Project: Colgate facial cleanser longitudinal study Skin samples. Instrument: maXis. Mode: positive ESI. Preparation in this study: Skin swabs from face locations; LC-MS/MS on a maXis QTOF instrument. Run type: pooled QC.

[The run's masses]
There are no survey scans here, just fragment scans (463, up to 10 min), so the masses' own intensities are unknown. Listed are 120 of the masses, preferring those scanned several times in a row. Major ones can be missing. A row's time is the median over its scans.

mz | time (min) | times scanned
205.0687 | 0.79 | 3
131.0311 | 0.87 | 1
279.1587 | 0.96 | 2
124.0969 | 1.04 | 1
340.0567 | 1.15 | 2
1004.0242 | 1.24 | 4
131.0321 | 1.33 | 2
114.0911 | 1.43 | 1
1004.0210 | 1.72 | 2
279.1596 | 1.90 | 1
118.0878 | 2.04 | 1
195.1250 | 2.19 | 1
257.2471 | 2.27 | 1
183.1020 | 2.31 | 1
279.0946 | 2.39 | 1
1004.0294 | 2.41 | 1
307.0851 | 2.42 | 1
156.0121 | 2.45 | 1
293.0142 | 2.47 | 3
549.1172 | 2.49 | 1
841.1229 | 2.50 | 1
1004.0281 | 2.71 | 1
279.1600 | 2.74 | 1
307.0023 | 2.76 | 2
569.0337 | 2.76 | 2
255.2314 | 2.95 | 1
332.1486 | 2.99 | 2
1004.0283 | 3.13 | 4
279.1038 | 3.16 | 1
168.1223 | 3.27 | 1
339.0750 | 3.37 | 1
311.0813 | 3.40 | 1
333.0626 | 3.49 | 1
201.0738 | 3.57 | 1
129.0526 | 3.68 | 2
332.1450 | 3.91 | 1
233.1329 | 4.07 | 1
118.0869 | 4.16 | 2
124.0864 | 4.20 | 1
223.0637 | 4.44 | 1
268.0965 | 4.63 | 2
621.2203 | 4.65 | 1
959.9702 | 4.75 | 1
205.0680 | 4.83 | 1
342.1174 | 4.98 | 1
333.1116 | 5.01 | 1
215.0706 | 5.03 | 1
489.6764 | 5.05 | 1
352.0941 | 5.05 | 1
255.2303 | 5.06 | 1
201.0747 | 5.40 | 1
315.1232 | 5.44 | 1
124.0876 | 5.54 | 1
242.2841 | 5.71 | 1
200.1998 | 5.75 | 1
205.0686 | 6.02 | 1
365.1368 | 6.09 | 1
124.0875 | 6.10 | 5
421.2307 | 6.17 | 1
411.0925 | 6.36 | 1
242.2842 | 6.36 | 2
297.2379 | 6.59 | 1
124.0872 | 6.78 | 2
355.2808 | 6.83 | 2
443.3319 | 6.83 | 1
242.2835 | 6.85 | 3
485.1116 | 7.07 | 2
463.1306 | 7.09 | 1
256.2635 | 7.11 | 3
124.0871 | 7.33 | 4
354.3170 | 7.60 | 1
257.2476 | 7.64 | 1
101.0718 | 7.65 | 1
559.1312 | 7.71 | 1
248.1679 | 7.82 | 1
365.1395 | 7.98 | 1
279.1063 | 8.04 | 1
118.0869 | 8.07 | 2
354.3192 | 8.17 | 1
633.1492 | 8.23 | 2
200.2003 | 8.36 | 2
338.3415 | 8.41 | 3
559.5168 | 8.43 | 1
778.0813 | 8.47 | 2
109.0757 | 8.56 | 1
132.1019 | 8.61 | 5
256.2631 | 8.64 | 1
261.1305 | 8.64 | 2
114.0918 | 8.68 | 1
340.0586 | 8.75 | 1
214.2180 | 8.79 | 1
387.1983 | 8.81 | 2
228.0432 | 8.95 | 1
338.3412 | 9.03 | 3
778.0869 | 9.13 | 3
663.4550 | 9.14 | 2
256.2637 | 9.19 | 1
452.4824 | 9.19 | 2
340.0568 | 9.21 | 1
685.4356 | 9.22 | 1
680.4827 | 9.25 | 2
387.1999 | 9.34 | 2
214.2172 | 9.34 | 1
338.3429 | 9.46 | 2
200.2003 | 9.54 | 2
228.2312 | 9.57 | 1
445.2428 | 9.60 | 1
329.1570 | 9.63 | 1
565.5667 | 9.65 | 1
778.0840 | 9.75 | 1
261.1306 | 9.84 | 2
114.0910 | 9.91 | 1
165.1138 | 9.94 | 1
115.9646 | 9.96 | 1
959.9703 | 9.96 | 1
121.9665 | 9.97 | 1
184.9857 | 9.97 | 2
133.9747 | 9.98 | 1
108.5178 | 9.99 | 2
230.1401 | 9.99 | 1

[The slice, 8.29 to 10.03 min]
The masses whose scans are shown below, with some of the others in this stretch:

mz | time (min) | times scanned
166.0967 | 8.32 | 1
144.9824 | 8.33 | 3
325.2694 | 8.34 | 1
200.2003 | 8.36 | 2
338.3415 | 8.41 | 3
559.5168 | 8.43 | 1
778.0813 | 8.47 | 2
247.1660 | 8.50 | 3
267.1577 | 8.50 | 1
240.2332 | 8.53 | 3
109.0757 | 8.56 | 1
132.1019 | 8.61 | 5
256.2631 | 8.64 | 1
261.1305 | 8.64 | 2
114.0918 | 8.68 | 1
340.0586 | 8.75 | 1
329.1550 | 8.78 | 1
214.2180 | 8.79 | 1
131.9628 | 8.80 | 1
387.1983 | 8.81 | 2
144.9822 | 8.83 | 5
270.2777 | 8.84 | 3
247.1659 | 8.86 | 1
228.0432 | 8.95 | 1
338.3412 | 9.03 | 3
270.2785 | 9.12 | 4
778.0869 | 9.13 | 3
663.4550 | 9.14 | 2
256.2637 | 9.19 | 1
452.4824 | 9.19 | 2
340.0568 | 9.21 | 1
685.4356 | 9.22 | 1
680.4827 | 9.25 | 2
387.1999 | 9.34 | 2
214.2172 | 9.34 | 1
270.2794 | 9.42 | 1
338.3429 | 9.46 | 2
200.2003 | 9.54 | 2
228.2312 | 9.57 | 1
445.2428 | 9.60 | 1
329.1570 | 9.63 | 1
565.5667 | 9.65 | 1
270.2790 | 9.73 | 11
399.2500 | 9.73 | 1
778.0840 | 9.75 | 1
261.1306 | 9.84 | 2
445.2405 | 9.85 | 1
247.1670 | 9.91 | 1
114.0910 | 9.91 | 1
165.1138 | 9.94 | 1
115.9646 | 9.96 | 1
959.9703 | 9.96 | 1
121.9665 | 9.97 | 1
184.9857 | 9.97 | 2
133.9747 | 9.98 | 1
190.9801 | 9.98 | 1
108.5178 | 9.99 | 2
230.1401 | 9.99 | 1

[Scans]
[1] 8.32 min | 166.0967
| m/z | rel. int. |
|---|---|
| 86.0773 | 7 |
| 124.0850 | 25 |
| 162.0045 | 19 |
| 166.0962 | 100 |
Tentative composition C8H12N3O+. This scan alone may not settle the call.

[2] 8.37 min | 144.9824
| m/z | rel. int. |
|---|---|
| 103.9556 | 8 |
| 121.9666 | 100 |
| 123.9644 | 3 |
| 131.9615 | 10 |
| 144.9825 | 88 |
Likely inorganic or metal-containing ion. Confidence 0.80.

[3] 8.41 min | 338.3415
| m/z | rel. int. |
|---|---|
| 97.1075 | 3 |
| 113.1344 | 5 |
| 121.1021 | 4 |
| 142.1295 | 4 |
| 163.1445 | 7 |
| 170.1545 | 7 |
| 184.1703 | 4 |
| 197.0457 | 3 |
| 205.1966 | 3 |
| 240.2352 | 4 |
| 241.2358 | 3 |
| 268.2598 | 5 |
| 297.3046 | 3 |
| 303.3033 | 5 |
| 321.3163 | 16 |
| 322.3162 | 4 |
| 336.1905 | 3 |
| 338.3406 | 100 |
Tentative composition C22H44NO+.

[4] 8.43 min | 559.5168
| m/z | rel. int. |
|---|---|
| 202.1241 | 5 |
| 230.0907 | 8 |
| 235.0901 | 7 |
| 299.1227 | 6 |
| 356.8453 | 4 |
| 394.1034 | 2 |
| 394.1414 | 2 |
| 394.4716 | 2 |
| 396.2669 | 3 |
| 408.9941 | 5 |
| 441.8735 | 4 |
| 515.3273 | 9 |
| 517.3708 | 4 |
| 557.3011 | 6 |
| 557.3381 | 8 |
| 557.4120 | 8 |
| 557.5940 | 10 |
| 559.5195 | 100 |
Tentative composition C34H68N2NaO2+. This ion alone may not settle the call.

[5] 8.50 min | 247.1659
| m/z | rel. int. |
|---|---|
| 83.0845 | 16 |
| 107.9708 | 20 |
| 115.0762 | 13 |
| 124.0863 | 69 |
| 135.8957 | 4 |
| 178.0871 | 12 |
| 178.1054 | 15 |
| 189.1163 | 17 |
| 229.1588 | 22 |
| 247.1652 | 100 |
Composition C12H19N6+; not identified further. This scan alone may not settle the call.

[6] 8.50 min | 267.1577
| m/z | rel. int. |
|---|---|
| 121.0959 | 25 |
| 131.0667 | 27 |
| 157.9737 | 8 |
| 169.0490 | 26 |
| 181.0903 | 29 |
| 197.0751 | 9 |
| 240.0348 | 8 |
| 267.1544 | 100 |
Tentative composition C13H24NaO4+. This scan alone may not settle the call.

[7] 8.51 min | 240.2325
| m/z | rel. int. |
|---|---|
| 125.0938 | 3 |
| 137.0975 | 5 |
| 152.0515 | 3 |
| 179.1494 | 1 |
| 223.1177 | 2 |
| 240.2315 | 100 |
Tentative composition C15H30NO+. This scan alone may not settle the call.

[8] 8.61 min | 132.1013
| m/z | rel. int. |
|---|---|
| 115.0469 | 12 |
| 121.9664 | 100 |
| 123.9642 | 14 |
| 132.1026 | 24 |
Composition C6H14NO2+; not identified further. Some main peaks are unassigned, so the spectrum may be mixed.

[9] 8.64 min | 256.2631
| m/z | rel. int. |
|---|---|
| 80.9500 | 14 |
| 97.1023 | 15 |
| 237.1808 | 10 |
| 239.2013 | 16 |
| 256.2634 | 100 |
Composition C16H34NO+; not identified further.

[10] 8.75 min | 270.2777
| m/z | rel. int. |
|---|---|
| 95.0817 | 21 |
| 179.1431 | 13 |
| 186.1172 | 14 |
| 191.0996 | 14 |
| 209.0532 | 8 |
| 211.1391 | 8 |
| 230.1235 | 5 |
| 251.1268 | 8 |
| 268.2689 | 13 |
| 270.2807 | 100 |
Tentative composition C17H36NO+. This scan alone may not settle the call.

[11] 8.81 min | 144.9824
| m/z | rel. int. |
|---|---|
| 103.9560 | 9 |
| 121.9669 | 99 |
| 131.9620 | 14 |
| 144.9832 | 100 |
Tentative composition C5H2N2NaS+. This scan alone may not settle the call. Some main peaks are unassigned, so the spectrum may be mixed.

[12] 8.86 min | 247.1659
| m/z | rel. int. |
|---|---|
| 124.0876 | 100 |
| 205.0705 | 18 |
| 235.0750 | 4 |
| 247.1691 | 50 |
Composition C12H19N6+; not identified further. This scan alone may not settle the call. Confidence 0.94.
Peak formulas, by exact mass: m/z 124.0876 C6H10N3+; m/z 247.1691 precursor

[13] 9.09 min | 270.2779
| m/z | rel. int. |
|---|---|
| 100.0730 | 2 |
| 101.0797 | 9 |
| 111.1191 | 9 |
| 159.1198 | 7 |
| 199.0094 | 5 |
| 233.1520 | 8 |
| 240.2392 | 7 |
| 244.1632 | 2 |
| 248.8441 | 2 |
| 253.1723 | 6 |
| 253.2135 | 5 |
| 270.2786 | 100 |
Tentative composition C17H36NO+. This scan alone may not settle the call.

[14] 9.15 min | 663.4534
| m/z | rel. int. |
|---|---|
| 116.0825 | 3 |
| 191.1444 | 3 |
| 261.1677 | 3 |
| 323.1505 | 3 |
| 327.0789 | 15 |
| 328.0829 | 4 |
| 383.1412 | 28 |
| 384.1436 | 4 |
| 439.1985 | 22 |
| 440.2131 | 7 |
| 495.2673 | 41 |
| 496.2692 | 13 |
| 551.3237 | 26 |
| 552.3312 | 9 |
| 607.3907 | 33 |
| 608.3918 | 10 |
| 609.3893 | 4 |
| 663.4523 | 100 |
Formula C42H63O4P, ion [M+H]+. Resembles Tris(2,4-di-tert-butylphenyl)phosphate (c1cc(OP(=O)(Oc2ccc(C(C)(C)C)cc2C(C)(C)C)Oc2ccc(C(C)(C)C)cc2C(C)(C)C)c(C(C)(C)C)cc1C(C)(C)C) but not peak for peak; possibly an isomer.
Peak formulas, by exact mass: m/z 383.1412 C22H24O4P+; m/z 495.2673 C30H40O4P+; m/z 607.3907 C38H56O4P+

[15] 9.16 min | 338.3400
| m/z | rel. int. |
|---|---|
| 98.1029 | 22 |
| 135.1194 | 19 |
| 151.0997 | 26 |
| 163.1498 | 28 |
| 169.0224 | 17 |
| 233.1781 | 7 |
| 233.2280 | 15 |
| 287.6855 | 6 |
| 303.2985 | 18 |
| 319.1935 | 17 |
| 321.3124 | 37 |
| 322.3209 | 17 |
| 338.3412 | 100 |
Tentative composition C22H44NO+.

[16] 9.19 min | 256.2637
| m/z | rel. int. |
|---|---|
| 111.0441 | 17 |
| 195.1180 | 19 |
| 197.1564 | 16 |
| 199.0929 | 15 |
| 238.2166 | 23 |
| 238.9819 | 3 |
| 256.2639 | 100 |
Tentative composition C16H34NO+. This scan alone may not settle the call.

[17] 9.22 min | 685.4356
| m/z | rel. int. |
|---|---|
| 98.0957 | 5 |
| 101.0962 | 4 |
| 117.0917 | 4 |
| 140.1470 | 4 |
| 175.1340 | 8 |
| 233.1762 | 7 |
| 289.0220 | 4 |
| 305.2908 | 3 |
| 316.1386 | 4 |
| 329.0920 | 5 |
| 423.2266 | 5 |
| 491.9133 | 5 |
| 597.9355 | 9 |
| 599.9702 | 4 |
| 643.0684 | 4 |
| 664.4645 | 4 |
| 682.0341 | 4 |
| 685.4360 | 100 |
Comes out with scan 14, and the two masses fit one molecule, C42H63O4P, as [M+H]+ there and [M+Na]+ here. So this ion is probably C42H63NaO4P+.

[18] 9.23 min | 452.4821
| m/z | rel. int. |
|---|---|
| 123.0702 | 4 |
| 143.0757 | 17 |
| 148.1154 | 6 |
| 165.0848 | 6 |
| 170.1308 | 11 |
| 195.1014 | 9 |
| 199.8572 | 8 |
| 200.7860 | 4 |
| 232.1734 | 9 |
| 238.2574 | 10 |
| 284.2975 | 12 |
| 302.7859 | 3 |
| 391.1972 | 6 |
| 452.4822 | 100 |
Composition C30H62NO+; not identified further. This scan alone may not settle the call.

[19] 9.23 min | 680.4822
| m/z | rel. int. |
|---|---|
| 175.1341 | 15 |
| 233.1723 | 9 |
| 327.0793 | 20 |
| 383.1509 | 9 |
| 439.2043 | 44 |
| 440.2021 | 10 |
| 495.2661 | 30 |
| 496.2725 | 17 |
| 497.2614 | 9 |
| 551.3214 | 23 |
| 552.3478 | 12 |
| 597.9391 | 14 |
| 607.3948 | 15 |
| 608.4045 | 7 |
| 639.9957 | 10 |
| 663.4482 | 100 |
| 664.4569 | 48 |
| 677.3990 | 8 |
[M+NH4]+ of C42H63O4P, probably Tris(2,4-di-tert-butylphenyl)phosphate, CC(C)(C)c1ccc(OP(=O)(Oc2ccc(C(C)(C)C)cc2C(C)(C)C)Oc2ccc(C(C)(C)C)cc2C(C)(C)C)c(C(C)(C)C)c1. This scan alone may not settle the call. Confidence 0.74.
Peak formulas, by exact mass: m/z 439.2043 C26H32O4P+; m/z 495.2661 C30H40O4P+; m/z 607.3948 C38H56O4P+; m/z 663.4482 C42H64O4P+
Structure candidates for C42H63O4P [M+NH4]+, most likely first: Tris(2,4-di-tert-butylphenyl)phosphate, CC(C)(C)c1ccc(OP(=O)(Oc2ccc(C(C)(C)C)cc2C(C)(C)C)Oc2ccc(C(C)(C)C)cc2C(C)(C)C)c(C(C)(C)C)c1: 0.74; none of these: 0.26

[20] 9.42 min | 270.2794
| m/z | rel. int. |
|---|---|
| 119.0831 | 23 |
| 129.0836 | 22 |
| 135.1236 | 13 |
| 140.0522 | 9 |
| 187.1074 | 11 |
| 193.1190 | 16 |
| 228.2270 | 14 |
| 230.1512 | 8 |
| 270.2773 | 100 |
Composition C17H36NO+; not identified further. This scan alone may not settle the call.

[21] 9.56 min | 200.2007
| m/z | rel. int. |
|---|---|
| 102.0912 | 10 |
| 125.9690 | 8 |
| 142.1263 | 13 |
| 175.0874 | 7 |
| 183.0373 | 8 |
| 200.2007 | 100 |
Ion C12H26NO+, likely [M+H]+ of C12H25NO; structure open.

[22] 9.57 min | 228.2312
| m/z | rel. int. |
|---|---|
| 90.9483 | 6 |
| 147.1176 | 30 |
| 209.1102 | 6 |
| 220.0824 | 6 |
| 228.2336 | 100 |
Tentative composition C14H30NO+.

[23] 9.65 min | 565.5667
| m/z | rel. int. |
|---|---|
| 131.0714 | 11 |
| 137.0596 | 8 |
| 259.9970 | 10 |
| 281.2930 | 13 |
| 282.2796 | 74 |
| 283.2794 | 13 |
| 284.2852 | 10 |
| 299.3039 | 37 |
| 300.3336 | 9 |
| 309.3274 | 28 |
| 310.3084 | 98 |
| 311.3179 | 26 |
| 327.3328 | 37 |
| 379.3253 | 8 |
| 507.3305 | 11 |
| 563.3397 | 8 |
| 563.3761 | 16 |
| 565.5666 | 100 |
Likely N-[2-(hexadecanoylamino)ethyl]octadecanamide, CCCCCCCCCCCCCCCCCC(=O)NCCNC(=O)CCCCCCCCCCCCCCC or a close isomer (C36H72N2O2, [M+H]+). Confidence 0.70.
Peak formulas, by exact mass: m/z 137.0596 C8H9O2+; m/z 281.2930 C18H37N2+; m/z 282.2796 C18H36NO+; m/z 299.3039 C18H39N2O+; m/z 309.3274 C20H41N2+; m/z 310.3084 C20H40NO+; m/z 565.5666 precursor

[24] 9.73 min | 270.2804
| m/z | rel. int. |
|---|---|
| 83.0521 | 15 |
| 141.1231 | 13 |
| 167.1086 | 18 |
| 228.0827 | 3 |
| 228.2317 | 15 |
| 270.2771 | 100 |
Tentative composition C17H36NO+. This scan alone may not settle the call.

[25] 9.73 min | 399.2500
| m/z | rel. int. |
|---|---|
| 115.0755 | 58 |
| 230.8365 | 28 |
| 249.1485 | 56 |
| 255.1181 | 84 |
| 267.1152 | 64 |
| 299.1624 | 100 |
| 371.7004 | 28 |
[M+H]+ of C18H39O7P; best candidate, uncertain: Tri(butoxyethyl)phosphate, CCCCOCCOP(=O)(OCCOCCCC)OCCOCCCC. Confidence 0.65.
Peak formulas, by exact mass: m/z 115.0755 C6H11O2+; m/z 249.1485 C15H21O3+; m/z 299.1624 C12H28O6P+
Structure candidates for C18H39O7P [M+H]+, most likely first: Tri(butoxyethyl)phosphate, CCCCOCCOP(=O)(OCCOCCCC)OCCOCCCC: 0.65; none of these: 0.35

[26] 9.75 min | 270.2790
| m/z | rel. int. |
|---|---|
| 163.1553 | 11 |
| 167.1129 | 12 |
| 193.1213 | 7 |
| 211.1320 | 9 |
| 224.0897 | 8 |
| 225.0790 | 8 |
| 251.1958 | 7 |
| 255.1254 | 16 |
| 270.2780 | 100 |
Tentative composition C17H36NO+. This scan alone may not settle the call.

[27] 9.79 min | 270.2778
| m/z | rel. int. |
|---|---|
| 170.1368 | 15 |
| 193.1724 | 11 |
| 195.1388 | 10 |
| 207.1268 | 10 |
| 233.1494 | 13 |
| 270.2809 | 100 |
Tentative composition C17H36NO+. This scan alone may not settle the call.

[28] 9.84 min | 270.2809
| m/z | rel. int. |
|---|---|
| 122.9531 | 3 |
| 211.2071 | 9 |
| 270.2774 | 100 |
Tentative composition C17H36NO+. This scan alone may not settle the call.

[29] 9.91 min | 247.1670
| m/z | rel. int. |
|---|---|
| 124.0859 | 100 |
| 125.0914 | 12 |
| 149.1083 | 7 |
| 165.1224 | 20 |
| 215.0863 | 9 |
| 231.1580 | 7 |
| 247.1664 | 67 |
Composition C12H19N6+; not identified further. This scan alone may not settle the call. Confidence 0.91.
Peak formulas, by exact mass: m/z 124.0859 C6H10N3+; m/z 149.1083 C9H13N2+; m/z 247.1664 precursor

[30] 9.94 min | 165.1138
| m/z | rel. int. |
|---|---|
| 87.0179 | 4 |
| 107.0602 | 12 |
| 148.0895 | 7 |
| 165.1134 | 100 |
Ion C8H13N4+, likely [M+H]+ of C8H12N4; structure open. This scan alone may not settle the call. Confidence 0.85.
Peak formulas, by exact mass: m/z 107.0602 C6H7N2+; m/z 165.1134 precursor
Structure candidates for C8H12N4 [M+H]+, most likely first: N'-[(5-methylpyrazin-2-yl)methyl]ethanimidamide, CC(N)=NCc1cnc(C)cn1: 0.12; N'-(4,6-dimethylpyrimidin-2-yl)ethanimidamide, CC(N)=Nc1nc(C)cc(C)n1: 0.03; N'-(4-hydrazinylphenyl)ethanimidamide, CC(N)=Nc1ccc(NN)cc1: 0.03; none of these: 0.82

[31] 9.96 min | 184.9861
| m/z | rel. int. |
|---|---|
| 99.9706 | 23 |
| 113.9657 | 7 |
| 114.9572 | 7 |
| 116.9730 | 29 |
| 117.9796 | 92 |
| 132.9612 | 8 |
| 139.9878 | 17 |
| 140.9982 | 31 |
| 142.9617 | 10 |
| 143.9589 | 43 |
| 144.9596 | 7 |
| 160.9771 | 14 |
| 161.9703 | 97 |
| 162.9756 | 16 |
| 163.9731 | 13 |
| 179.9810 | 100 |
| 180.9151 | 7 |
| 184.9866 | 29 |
Likely inorganic or metal-containing ion. Confidence 0.80.

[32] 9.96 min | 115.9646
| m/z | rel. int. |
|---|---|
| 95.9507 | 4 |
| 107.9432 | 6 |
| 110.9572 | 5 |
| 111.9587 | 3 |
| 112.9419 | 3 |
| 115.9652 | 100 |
Likely inorganic or metal-containing ion. This scan alone may not settle the call. Confidence 0.76.

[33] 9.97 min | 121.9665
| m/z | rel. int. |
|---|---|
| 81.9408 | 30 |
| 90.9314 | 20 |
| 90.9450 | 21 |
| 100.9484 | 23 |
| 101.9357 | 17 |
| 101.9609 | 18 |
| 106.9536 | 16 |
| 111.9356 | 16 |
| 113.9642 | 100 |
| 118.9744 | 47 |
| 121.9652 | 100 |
Likely inorganic or metal-containing ion. This scan alone may not settle the call. Confidence 0.73.

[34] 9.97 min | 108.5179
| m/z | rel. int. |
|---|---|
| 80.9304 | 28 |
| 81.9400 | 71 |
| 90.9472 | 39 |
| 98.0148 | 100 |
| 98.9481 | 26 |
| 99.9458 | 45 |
Likely inorganic or metal-containing ion. This scan alone may not settle the call. Confidence 0.77.

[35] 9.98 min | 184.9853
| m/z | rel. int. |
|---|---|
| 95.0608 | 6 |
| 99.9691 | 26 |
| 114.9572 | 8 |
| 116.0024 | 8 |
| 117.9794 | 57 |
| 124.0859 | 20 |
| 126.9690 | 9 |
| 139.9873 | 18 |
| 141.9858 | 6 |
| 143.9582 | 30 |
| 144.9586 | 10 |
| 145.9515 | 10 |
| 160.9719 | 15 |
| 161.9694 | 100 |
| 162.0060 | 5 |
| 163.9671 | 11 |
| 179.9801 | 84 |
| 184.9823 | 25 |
Likely inorganic or metal-containing ion. Confidence 0.80.

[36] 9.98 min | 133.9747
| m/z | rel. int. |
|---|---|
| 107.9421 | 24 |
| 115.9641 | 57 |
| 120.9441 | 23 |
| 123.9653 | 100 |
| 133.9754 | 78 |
Likely inorganic or metal-containing ion. Confidence 0.80.

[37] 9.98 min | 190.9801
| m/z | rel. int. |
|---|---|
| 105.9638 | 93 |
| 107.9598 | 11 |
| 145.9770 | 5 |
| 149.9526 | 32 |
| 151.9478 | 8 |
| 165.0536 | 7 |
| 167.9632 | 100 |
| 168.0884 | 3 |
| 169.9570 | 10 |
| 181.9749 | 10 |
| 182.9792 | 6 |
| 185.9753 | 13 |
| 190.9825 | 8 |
Likely inorganic or metal-containing ion. Confidence 0.80.

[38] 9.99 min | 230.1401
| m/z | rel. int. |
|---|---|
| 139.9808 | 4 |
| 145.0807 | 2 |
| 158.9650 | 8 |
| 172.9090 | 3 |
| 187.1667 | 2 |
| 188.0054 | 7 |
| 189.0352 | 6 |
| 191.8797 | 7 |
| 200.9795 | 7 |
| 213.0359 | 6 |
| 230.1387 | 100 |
Tentative composition C12H16N5+. This ion alone may not settle the call.

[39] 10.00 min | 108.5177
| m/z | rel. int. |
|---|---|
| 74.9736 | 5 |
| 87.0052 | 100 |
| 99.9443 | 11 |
Likely inorganic or metal-containing ion. This scan alone may not settle the call. Confidence 0.77.

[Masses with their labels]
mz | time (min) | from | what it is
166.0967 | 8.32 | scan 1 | tentatively C8H12N3O+
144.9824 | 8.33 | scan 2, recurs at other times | probably an inorganic or metal-containing ion (perhaps background, or a peak's tail)
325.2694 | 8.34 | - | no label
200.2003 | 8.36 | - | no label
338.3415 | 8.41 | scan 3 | tentatively C22H44NO+
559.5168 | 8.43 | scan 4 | tentatively C34H68N2NaO2+
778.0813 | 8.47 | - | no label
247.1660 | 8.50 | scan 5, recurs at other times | probably C12H19N6+ (perhaps background, or a peak's tail)
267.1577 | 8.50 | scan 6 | tentatively C13H24NaO4+
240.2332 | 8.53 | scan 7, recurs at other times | tentatively C15H30NO+ (perhaps background, or a peak's tail)
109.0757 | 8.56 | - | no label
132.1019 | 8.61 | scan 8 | probably C6H14NO2+ (the spectrum may be mixed)
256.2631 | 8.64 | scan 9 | probably C16H34NO+
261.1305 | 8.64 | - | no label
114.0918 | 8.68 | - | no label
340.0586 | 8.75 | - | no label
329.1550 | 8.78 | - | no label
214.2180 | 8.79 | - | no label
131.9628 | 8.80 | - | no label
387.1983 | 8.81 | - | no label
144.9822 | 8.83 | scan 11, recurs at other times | tentatively C5H2N2NaS+ (the spectrum may be mixed) (perhaps background, or a peak's tail)
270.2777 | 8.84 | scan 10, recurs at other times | tentatively C17H36NO+ (perhaps background, or a peak's tail)
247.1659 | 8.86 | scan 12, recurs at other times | probably C12H19N6+ (perhaps background, or a peak's tail)
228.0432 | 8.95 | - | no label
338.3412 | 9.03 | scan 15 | tentatively C22H44NO+
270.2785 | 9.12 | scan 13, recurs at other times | tentatively C17H36NO+ (perhaps background, or a peak's tail)
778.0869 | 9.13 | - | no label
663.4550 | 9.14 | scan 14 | tentatively Tris(2,4-di-tert-butylphenyl)phosphate or an isomer, C42H63O4P [M+H]+, usually a lab contaminant
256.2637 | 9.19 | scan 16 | tentatively C16H34NO+
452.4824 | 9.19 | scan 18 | probably C30H62NO+
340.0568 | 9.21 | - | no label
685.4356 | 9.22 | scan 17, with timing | probably [M+Na]+ of the molecule that gives 680.4827 (likely Tris(2,4-di-tert-butylphenyl)phosphate), usually a lab contaminant
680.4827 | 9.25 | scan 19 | likely Tris(2,4-di-tert-butylphenyl)phosphate, C42H63O4P [M+NH4]+, usually a lab contaminant
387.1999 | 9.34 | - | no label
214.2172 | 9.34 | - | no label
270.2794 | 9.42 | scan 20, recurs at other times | probably C17H36NO+ (perhaps background, or a peak's tail)
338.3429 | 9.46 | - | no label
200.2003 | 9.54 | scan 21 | probably C12H25NO [M+H]+
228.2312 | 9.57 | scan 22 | tentatively C14H30NO+
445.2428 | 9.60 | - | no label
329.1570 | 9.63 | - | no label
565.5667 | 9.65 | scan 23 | likely N-[2-(hexadecanoylamino)ethyl]octadecanamide or an isomer, C36H72N2O2 [M+H]+, usually a lab contaminant
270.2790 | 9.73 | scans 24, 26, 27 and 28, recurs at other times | tentatively C17H36NO+ (perhaps background, or a peak's tail)
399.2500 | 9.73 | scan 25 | tentatively Tri(butoxyethyl)phosphate, C18H39O7P [M+H]+, usually a lab contaminant
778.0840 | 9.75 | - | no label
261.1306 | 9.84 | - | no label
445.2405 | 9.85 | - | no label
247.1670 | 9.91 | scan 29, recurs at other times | probably C12H19N6+ (perhaps background, or a peak's tail)
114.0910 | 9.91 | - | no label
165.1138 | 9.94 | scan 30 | probably C8H12N4 [M+H]+
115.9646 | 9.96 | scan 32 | probably an inorganic or metal-containing ion
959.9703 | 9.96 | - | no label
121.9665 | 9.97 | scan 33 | probably an inorganic or metal-containing ion
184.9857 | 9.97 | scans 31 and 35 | probably an inorganic or metal-containing ion
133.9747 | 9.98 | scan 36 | probably an inorganic or metal-containing ion
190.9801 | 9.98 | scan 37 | probably an inorganic or metal-containing ion
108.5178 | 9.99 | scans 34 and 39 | probably an inorganic or metal-containing ion
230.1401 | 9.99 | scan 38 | tentatively C12H16N5+

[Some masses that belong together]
- At 9.25 min, 2 masses probably come from one molecule, likely Tris(2,4-di-tert-butylphenyl)phosphate (C42H63O4P), usually a lab contaminant: 680.4827 [M+NH4]+ and 685.4356 [M+Na]+.